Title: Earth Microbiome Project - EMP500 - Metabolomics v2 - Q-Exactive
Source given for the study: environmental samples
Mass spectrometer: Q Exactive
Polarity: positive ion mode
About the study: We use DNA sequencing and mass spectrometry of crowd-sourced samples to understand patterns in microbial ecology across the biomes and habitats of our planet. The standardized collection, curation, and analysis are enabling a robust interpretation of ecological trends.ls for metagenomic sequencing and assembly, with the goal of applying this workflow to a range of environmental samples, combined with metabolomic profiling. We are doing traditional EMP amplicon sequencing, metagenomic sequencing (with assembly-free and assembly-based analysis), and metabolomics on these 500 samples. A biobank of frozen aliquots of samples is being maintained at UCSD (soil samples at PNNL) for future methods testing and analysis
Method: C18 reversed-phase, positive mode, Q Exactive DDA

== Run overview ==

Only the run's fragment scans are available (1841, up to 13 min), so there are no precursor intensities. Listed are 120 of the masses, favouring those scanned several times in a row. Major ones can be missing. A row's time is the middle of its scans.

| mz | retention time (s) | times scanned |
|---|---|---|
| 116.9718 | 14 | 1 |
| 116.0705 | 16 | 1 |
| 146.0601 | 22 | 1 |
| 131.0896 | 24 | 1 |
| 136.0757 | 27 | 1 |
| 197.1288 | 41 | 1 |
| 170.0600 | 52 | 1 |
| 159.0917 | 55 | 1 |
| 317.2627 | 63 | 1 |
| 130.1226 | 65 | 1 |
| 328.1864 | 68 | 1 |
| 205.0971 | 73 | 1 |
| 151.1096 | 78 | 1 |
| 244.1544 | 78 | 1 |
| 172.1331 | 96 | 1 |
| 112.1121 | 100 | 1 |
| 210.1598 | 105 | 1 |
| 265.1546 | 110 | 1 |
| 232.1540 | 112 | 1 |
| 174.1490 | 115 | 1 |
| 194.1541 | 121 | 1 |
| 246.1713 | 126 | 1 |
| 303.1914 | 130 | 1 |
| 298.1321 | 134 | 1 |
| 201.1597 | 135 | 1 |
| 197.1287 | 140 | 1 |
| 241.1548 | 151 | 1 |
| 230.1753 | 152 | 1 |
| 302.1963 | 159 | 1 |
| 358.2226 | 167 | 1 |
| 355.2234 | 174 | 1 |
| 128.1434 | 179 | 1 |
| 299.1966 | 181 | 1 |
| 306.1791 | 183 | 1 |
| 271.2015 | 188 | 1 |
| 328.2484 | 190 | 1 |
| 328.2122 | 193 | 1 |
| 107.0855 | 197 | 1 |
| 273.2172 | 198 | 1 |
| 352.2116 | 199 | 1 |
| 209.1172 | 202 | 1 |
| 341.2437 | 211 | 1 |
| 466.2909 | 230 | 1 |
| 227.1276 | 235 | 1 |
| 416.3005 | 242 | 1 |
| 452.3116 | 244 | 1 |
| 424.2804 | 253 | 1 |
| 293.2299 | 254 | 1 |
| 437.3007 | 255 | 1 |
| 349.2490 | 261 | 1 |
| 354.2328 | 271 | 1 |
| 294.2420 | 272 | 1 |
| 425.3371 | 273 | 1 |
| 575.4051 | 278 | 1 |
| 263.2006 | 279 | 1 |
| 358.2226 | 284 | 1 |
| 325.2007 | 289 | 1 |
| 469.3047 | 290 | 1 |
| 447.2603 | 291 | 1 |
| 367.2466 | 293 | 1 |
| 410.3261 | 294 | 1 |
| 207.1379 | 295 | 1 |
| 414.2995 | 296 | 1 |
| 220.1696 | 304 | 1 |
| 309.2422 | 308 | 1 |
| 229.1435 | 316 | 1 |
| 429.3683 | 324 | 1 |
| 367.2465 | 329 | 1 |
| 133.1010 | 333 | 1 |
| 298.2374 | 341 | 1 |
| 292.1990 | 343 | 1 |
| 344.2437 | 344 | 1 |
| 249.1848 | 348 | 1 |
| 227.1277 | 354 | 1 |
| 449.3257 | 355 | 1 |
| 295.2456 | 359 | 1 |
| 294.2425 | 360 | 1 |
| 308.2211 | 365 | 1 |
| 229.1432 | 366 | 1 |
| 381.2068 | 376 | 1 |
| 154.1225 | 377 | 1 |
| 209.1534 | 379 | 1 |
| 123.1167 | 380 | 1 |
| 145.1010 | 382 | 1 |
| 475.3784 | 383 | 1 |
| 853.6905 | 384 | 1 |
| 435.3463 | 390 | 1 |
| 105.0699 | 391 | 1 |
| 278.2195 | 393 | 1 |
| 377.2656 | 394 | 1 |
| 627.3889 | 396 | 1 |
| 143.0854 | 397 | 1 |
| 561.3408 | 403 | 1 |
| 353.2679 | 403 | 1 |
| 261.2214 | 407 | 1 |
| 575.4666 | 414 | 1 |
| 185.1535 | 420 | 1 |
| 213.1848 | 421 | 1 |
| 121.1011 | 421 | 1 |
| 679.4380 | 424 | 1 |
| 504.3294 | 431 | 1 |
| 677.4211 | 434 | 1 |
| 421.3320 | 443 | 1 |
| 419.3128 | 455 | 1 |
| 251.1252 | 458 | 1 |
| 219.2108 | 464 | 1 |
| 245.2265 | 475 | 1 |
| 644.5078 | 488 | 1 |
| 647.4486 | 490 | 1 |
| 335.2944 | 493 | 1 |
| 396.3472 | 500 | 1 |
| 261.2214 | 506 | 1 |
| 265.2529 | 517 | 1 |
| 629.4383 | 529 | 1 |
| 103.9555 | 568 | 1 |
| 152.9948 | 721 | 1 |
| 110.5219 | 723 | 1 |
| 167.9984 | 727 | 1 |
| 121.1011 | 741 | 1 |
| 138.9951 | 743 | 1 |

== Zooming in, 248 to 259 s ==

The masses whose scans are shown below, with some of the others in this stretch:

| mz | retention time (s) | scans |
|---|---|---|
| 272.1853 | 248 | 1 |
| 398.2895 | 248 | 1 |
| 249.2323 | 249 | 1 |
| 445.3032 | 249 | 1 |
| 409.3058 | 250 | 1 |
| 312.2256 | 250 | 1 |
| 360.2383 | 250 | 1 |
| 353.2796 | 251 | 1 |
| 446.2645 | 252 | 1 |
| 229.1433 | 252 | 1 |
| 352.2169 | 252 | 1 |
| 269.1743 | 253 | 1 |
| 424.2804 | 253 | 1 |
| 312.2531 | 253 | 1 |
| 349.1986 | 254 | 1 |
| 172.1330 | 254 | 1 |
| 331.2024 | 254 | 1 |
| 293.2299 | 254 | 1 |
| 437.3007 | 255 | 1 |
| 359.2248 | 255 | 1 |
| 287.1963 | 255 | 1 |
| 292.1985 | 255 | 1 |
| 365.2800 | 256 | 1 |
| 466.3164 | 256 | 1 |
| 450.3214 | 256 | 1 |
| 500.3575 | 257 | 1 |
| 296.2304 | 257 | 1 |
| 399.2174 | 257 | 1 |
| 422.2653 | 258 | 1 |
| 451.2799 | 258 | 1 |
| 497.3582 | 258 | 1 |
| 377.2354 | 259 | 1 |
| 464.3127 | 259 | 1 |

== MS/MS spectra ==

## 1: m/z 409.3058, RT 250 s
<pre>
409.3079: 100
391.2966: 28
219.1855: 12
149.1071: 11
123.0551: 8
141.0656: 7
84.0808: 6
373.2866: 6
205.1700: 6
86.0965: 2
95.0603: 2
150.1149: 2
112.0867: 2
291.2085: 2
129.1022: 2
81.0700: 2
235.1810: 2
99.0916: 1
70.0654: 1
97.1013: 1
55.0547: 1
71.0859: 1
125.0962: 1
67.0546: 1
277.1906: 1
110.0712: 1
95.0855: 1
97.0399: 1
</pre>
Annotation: Ion C23H41N2O4+, likely [M+H]+ of C23H40N2O4; structure open. Estimated probability 0.76.
Annotated peaks: 409.3079: precursor | 391.2966: C23H39N2O3+ (H2O lost) | 277.1906: C16H25N2O2+ (C7H16O2 lost) | 235.1810: C14H23N2O+ (C9H18O3 lost) | 219.1855: C14H23N2+ (C9H18O4 lost) | 205.1700: C13H21N2+ | 149.1071: C9H13N2+ | 141.0656: C6H9N2O2+ | 129.1022: C6H13N2O+ | 125.0962: C8H13O+ | 123.0551: C6H7N2O+ | 99.0916: C5H11N2+ | 97.1013: C7H13+ | 97.0399: C4H5N2O+ | 95.0855: C7H11+ | 95.0603: C5H7N2+ | 86.0965: C5H12N+ | 84.0808: C5H10N+ | 81.0700: C6H9+ | 71.0859: C5H11+ | 70.0654: C4H8N+ | 67.0546: C5H7+ | 55.0547: C4H7+

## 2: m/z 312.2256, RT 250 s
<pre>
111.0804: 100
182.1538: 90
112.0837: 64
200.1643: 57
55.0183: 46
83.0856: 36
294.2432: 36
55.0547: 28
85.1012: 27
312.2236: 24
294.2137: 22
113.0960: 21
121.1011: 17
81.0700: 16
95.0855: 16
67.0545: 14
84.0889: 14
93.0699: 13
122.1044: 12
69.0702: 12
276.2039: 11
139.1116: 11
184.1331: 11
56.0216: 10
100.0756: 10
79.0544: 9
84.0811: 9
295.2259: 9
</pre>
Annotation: Ion formula probably C18H31O4+. What was isolated is the M+1 isotope of that ion. Estimated probability 0.53.

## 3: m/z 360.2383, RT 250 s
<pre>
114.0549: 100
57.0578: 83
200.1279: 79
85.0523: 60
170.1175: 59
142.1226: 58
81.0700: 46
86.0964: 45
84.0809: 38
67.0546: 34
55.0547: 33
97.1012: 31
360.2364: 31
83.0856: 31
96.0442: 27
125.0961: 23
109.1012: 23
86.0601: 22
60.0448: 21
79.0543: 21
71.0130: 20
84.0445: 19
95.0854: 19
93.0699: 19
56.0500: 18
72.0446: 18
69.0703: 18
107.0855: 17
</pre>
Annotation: Ion C18H34NO6+, likely [M+H]+ of C18H33NO6; structure open. A better scan would help confirm this. Estimated probability 0.75.
Annotated peaks: 360.2364: precursor | 200.1279: C10H18NO3+ (C8H16O3 lost) | 170.1175: C9H16NO2+ (C9H18O4 lost) | 142.1226: C8H16NO+ | 125.0961: C8H13O+ | 114.0549: C5H8NO2+ | 109.1012: C8H13+ | 107.0855: C8H11+ | 97.1012: C7H13+ | 96.0442: C5H6NO+ | 95.0854: C7H11+ | 93.0699: C7H9+ | 86.0964: C5H12N+ | 86.0601: C4H8NO+ | 84.0809: C5H10N+ | 84.0445: C4H6NO+ | 83.0856: C6H11+ | 81.0700: C6H9+ | 79.0543: C6H7+ | 72.0446: C3H6NO+ | 71.0130: C3H3O2+ | 69.0703: C5H9+ | 67.0546: C5H7+ | 60.0448: C2H6NO+ | 56.0500: C3H6N+ | 55.0547: C4H7+

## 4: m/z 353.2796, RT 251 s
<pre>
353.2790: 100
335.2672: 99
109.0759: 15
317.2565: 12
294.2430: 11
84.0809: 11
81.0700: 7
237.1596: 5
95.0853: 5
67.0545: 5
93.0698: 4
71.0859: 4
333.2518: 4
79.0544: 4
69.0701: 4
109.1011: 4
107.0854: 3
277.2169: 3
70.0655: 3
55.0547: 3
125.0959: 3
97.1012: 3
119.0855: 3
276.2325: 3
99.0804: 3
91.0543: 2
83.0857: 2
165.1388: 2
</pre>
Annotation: The ion is C20H37N2O3+.

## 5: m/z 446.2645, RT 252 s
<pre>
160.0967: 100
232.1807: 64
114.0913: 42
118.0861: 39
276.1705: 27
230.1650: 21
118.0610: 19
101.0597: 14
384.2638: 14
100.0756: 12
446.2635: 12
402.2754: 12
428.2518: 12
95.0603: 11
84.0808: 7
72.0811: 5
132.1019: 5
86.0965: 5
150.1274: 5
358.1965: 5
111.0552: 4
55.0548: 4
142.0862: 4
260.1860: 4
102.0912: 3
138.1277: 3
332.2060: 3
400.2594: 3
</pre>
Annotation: The ion is C24H36N3O5+. Estimated probability 0.91.
Annotated peaks: 446.2635: precursor | 402.2754: C23H36N3O3+ (CO2 lost) | 384.2638: C23H34N3O2+ (CH2O3 lost) | 276.1705: C15H22N3O2+ (C9H14O3 lost) | 232.1807: C14H22N3+ | 230.1650: C14H20N3+ | 160.0967: C7H14NO3+ | 150.1274: C10H16N+ | 132.1019: C6H14NO2+ | 118.0861: C5H12NO2+ | 118.0610: C3H8N3O2+ | 114.0913: C6H12NO+ | 111.0552: C5H7N2O+ | 101.0597: C5H9O2+ | 100.0756: C5H10NO+ | 95.0603: C5H7N2+ | 86.0965: C5H12N+ | 84.0808: C5H10N+ | 72.0811: C4H10N+ | 55.0548: C4H7+

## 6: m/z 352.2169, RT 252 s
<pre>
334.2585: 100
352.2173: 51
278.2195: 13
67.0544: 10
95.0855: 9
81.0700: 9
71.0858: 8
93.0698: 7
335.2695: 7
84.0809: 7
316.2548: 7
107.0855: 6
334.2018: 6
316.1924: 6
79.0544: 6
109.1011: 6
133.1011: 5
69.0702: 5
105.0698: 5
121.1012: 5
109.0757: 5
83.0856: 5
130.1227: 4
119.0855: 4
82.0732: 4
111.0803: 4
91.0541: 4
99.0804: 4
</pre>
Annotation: Small ions: 109.1011 C8H13+, 107.0855 C8H11+, 105.0698 C8H9+, 95.0855 C7H11+, 93.0698 C7H9+, 84.0809 C5H10N+, 81.0700 C6H9+, 79.0544 C6H7+, 71.0858 C5H11+, 69.0702 C5H9+, 67.0544 C5H7+. Formula: undetermined. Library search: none.

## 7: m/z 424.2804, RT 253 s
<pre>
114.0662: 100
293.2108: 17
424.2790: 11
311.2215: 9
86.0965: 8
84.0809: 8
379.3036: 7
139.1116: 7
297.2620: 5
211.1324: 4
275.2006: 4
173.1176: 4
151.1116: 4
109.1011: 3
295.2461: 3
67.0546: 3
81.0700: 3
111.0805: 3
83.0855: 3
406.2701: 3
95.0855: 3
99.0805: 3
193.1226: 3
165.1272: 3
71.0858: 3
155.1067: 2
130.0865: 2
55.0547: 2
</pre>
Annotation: Ion formula probably C22H38N3O5+. Estimated probability 0.55.
Annotated peaks: 424.2790: precursor | 311.2215: C18H31O4+ (C4H7N3O lost) | 293.2108: C18H29O3+ (C4H9N3O2 lost) | 211.1324: C12H19O3+ | 139.1116: C9H15O+ | 114.0662: C4H8N3O+ | 86.0965: C5H12N+ | 84.0809: C5H10N+

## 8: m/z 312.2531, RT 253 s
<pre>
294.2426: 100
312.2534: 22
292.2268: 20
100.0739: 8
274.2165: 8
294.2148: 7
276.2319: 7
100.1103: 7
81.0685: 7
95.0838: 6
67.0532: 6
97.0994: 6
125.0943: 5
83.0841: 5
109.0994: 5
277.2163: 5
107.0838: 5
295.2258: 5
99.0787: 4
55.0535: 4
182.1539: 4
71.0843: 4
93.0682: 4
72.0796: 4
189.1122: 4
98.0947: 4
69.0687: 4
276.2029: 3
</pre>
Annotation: The ion is C18H34NO3+. A better scan would help confirm this. Estimated probability 0.98.
Annotated peaks: 312.2534: precursor | 295.2258: C18H31O3+ (NH3 lost) | 294.2426: C18H32NO2+ (H2O lost) | 277.2163: C18H29O2+ (H2O + NH3 lost) | 276.2319: C18H30NO+ (2 H2O lost) | 182.1539: C11H20NO+ (C7H14O2 lost) | 55.0535: C4H7+

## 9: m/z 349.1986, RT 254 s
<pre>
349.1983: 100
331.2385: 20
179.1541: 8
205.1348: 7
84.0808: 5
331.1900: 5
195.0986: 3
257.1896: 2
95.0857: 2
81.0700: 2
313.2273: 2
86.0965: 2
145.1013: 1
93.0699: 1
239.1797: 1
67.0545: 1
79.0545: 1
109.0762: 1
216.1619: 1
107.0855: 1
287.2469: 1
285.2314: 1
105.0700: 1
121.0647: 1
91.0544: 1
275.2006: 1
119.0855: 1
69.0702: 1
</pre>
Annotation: Small ions: 145.1013 C11H13+, 109.0762 C6H9N2+, 107.0855 C8H11+, 105.0700 C8H9+, 95.0857 C7H11+, 93.0699 C7H9+, 86.0965 C5H12N+, 84.0808 C5H10N+, 81.0700 C6H9+, 79.0545 C6H7+, 67.0545 C5H7+. Commonly read as 84.0808 (lysine or pipecolate immonium), though other structures fit. Formula: undetermined. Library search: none.

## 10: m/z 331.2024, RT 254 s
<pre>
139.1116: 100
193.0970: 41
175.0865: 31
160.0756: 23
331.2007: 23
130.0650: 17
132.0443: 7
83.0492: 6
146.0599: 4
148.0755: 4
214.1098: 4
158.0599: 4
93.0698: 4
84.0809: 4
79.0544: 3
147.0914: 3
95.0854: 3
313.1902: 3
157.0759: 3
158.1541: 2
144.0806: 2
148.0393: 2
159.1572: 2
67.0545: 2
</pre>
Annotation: Ranked ion formulas (unconfirmed): C19H27N2O3+ 0.74. If right, neutral C19H26N2O3, [M+H]+. Under C19H27N2O3+: peaks explained: 193.0970 C10H13N2O2+, 175.0865 C10H11N2O+, 160.0756 C10H10NO+, 148.0755 C9H10NO+, 146.0599 C9H8NO+, 139.1116 C9H15O+, 132.0443 C8H6NO+, 130.0650 C9H8N+, 83.0492 C5H7O+. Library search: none.

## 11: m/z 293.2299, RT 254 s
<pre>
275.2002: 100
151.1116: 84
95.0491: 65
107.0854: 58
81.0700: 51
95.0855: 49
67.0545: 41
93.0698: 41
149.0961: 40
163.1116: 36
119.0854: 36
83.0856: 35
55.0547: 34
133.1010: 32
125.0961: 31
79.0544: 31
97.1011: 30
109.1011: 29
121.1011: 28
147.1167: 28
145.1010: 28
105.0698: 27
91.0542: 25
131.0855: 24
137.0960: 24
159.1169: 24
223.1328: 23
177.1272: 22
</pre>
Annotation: Small ions: 147.1167 C11H15+, 119.0854 C9H11+, 109.1011 C8H13+, 107.0854 C8H11+, 105.0698 C8H9+, 97.1011 C7H13+, 95.0855 C7H11+, 93.0698 C7H9+, 91.0542 C7H7+, 83.0856 C6H11+, 81.0700 C6H9+, 79.0544 C6H7+, 67.0545 C5H7+, 55.0547 C4H7+. Commonly read as 91.0542 (benzyl or tropylium), though other structures fit. Formula: undetermined. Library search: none.

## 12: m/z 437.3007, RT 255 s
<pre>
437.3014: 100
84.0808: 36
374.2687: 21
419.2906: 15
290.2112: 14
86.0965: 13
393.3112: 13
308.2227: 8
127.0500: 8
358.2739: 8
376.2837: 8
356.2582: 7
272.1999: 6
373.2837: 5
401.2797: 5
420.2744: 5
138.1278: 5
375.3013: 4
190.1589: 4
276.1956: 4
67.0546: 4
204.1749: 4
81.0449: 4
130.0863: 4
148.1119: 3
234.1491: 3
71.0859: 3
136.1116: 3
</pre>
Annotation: Ion C24H41N2O5+, likely [M+H]+ of C24H40N2O5; structure open. Estimated probability 0.83. Likely class: Carboxylic acids and derivatives.
Annotated peaks: 437.3014: precursor | 420.2744: C24H38NO5+ (NH3 lost) | 419.2906: C24H39N2O4+ (H2O lost) | 401.2797: C24H37N2O3+ (2 H2O lost) | 393.3112: C23H41N2O3+ (CO2 lost) | 376.2837: C23H38NO3+ (CH3NO2 lost) | 375.3013: C23H39N2O2+ (CH2O3 lost) | 374.2687: C23H36NO3+ (CH5NO2 lost) | 373.2837: C23H37N2O2+ (CH2O2 + H2O lost) | 358.2739: C23H36NO2+ (CH5NO3 lost) | 356.2582: C23H34NO2+ | 308.2227: C18H30NO3+ (C6H11NO2 lost) | 290.2112: C18H28NO2+ (C6H13NO3 lost) | 276.1956: C17H26NO2+ (C7H15NO3 lost) | 272.1999: C18H26NO+ (C6H15NO4 lost) | 234.1491: C14H20NO2+ | 204.1749: C14H22N+ | 190.1589: C13H20N+ | 148.1119: C10H14N+ | 138.1278: C9H16N+ | 136.1116: C9H14N+ | 130.0863: C6H12NO2+ | 127.0500: C5H7N2O2+ | 86.0965: C5H12N+ | 84.0808: C5H10N+ | 81.0449: C4H5N2+ | 71.0859: C5H11+ | 67.0546: C5H7+

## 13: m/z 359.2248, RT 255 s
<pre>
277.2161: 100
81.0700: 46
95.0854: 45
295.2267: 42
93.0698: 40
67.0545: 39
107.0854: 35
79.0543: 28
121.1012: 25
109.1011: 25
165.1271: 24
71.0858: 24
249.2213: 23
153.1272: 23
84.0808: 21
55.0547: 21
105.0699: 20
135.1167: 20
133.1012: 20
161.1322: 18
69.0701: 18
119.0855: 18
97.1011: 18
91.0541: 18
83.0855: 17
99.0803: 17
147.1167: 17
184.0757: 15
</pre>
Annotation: Small ions: 165.1271 C11H17O+, 161.1322 C12H17+, 153.1272 C10H17O+, 147.1167 C11H15+, 135.1167 C10H15+, 119.0855 C9H11+, 109.1011 C8H13+, 107.0854 C8H11+, 105.0699 C8H9+, 99.0803 C6H11O+, 97.1011 C7H13+, 95.0854 C7H11+, 93.0698 C7H9+, 91.0541 C7H7+, 84.0808 C5H10N+, 83.0855 C6H11+, 81.0700 C6H9+, 79.0543 C6H7+, 71.0858 C5H11+, 69.0701 C5H9+, 67.0545 C5H7+, 55.0547 C4H7+. Commonly read as 91.0541 (benzyl or tropylium), 84.0808 (lysine or pipecolate immonium), though other structures fit. Formula: undetermined. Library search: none.

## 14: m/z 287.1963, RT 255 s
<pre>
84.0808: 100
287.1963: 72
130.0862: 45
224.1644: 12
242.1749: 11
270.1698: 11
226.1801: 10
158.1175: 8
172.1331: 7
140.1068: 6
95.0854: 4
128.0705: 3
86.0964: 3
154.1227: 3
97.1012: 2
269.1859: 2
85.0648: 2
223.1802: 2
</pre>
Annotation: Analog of Lys-C8:0 (CCCCCCCC(=O)NC(CCCCN)C(=O)O); mass difference +13.9793, +O -H2. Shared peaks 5, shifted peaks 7. Likely C14H26N2O4, observed as [M+H]+. Treat the relationship as a lead only.
Annotated peaks: 287.1963: precursor | 270.1698: C14H24NO4+ (NH3 lost) | 269.1859: C14H25N2O3+ (H2O lost) | 242.1749: C13H24NO3+ (CH3NO lost) | 224.1644: C13H22NO2+ (CH5NO2 lost) | 158.1175: C8H16NO2+ (C6H11NO2 lost) | 154.1227: C9H16NO+ (C5H11NO3 lost) | 140.1068: C8H14NO+ (C6H13NO3 lost) | 130.0862: C6H12NO2+ (C8H15NO2 lost) | 128.0705: C6H10NO2+ (C8H17NO2 lost) | 86.0964: C5H12N+ | 84.0808: C5H10N+

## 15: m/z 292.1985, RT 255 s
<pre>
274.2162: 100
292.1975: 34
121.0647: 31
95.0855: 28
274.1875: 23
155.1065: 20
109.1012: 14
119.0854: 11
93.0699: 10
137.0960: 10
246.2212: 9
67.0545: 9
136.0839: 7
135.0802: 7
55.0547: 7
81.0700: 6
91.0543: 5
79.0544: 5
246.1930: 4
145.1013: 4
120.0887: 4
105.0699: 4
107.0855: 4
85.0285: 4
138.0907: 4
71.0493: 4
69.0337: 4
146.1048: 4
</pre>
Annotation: Ion formula probably C18H27O3+. What was isolated is the M+1 isotope of that ion. Estimated probability 0.69.

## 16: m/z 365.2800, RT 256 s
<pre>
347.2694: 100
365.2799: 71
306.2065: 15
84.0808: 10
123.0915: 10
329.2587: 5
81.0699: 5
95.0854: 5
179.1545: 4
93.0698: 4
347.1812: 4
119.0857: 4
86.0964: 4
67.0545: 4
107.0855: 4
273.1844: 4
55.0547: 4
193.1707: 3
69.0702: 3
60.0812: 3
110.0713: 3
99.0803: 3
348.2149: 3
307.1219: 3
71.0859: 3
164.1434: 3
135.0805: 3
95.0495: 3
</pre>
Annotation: Ion formula probably C21H37N2O3+. Estimated probability 0.82.
Annotated peaks: 365.2799: precursor | 347.2694: C21H35N2O2+ (H2O lost) | 329.2587: C21H33N2O+ (2 H2O lost) | 306.2065: C18H28NO3+ (C3H9N lost) | 179.1545: C11H19N2+ (C10H18O3 lost) | 123.0915: C7H11N2+ | 119.0857: C9H11+ | 95.0854: C7H11+ | 93.0698: C7H9+ | 84.0808: C5H10N+ | 81.0699: C6H9+

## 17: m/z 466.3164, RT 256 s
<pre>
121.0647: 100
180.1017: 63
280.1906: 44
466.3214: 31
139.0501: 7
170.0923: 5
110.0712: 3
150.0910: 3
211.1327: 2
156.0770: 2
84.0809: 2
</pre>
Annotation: Ion formula probably C26H44NO6+. Estimated probability 0.51.
Annotated peaks: 466.3214: precursor | 280.1906: C16H26NO3+ (C10H18O3 lost) | 180.1017: C10H14NO2+ | 121.0647: C8H9O+

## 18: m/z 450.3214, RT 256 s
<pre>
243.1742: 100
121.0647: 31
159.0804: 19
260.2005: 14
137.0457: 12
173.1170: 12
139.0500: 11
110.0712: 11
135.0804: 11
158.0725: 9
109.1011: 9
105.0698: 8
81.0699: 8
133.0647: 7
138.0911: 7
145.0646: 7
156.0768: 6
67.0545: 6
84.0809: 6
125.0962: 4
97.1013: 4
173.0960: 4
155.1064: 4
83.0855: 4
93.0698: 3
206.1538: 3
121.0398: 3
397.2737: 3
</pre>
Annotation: Ion formula probably C26H44NO5+. Estimated probability 0.80.
Annotated peaks: 260.2005: C17H26NO+ (C9H18O4 lost) | 243.1742: C17H23O+ | 173.1170: C9H17O3+ | 173.0960: C12H13O+ | 159.0804: C11H11O+ | 145.0646: C10H9O+ | 138.0911: C8H12NO+ | 135.0804: C9H11O+ | 133.0647: C9H9O+ | 125.0962: C8H13O+ | 121.0647: C8H9O+ | 109.1011: C8H13+ | 105.0698: C8H9+ | 97.1013: C7H13+ | 84.0809: C5H10N+ | 81.0699: C6H9+ | 67.0545: C5H7+

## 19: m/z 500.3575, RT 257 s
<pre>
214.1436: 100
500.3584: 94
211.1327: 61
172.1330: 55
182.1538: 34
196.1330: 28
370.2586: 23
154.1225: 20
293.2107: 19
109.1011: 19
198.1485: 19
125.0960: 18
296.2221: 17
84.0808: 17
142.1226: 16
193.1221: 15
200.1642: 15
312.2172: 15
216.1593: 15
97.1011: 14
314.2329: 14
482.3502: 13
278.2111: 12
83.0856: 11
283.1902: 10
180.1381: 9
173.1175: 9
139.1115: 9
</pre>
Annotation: Ion formula probably C27H50NO7+. Estimated probability 0.74.
Annotated peaks: 500.3584: precursor | 370.2586: C20H36NO5+ (C7H14O2 lost) | 314.2329: C17H32NO4+ (C10H18O3 lost) | 312.2172: C17H30NO4+ (C10H20O3 lost) | 296.2221: C17H30NO3+ | 293.2107: C18H29O3+ | 283.1902: C16H27O4+ | 278.2111: C17H28NO2+ | 216.1593: C11H22NO3+ | 214.1436: C11H20NO3+ | 211.1327: C12H19O3+ | 200.1642: C11H22NO2+ | 198.1485: C11H20NO2+ | 196.1330: C11H18NO2+ | 193.1221: C12H17O2+ | 182.1538: C11H20NO+ | 180.1381: C11H18NO+ | 173.1175: C9H17O3+ | 172.1330: C9H18NO2+ | 154.1225: C9H16NO+ | 142.1226: C8H16NO+ | 139.1115: C9H15O+ | 125.0960: C8H13O+ | 109.1011: C8H13+ | 97.1011: C7H13+ | 84.0808: C5H10N+ | 83.0856: C6H11+

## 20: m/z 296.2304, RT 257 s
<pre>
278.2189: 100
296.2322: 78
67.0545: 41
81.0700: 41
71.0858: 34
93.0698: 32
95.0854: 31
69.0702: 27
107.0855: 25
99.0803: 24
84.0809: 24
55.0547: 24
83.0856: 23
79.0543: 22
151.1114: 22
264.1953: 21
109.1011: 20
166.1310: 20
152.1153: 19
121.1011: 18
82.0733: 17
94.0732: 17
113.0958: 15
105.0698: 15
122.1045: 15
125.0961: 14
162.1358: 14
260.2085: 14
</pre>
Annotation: Mass differences fit H2O to 278.2189, 2 H2O to 260.2085. Small ions: 113.0958 C7H13O+, 99.0803 C6H11O+, 95.0854 C7H11+, 93.0698 C7H9+, 84.0809 C5H10N+, 83.0856 C6H11+, 81.0700 C6H9+, 79.0543 C6H7+, 71.0858 C5H11+, 69.0702 C5H9+, 67.0545 C5H7+, 55.0547 C4H7+. Commonly read as 84.0809 (lysine or pipecolate immonium), though other structures fit. Formula: undetermined. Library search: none.

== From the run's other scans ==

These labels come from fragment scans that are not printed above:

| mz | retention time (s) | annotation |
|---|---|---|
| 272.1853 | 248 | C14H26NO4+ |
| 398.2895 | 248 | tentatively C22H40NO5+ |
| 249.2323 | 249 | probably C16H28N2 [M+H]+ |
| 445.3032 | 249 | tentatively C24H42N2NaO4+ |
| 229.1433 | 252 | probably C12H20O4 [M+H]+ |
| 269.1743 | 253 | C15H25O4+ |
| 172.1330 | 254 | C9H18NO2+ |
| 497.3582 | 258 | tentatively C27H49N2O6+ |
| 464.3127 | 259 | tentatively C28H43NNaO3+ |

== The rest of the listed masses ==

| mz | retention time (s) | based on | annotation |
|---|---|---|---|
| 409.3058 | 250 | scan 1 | probably C23H40N2O4 [M+H]+ |
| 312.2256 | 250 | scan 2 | perhaps an isotope peak of C18H31O4+ |
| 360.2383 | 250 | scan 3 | probably C18H33NO6 [M+H]+ |
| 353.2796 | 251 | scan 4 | probably C20H37N2O3+ |
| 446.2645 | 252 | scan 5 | C24H36N3O5+ |
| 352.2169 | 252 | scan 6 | unassigned |
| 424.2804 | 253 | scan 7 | tentatively C22H38N3O5+ |
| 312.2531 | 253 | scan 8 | probably C18H34NO3+ |
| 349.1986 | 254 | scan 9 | unassigned |
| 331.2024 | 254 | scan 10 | unassigned |
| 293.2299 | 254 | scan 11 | unassigned |
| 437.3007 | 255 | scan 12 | probably C24H40N2O5 [M+H]+ |
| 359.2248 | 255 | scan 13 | unassigned |
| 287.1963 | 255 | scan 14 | probably C14H26N2O4 [M+H]+ |
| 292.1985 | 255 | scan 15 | perhaps an isotope peak of C18H27O3+ |
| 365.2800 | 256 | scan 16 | tentatively C21H37N2O3+ |
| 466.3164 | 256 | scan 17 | tentatively C26H44NO6+ |
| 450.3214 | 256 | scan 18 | tentatively C26H44NO5+ |
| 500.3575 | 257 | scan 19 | tentatively C27H50NO7+ |
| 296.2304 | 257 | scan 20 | unassigned |
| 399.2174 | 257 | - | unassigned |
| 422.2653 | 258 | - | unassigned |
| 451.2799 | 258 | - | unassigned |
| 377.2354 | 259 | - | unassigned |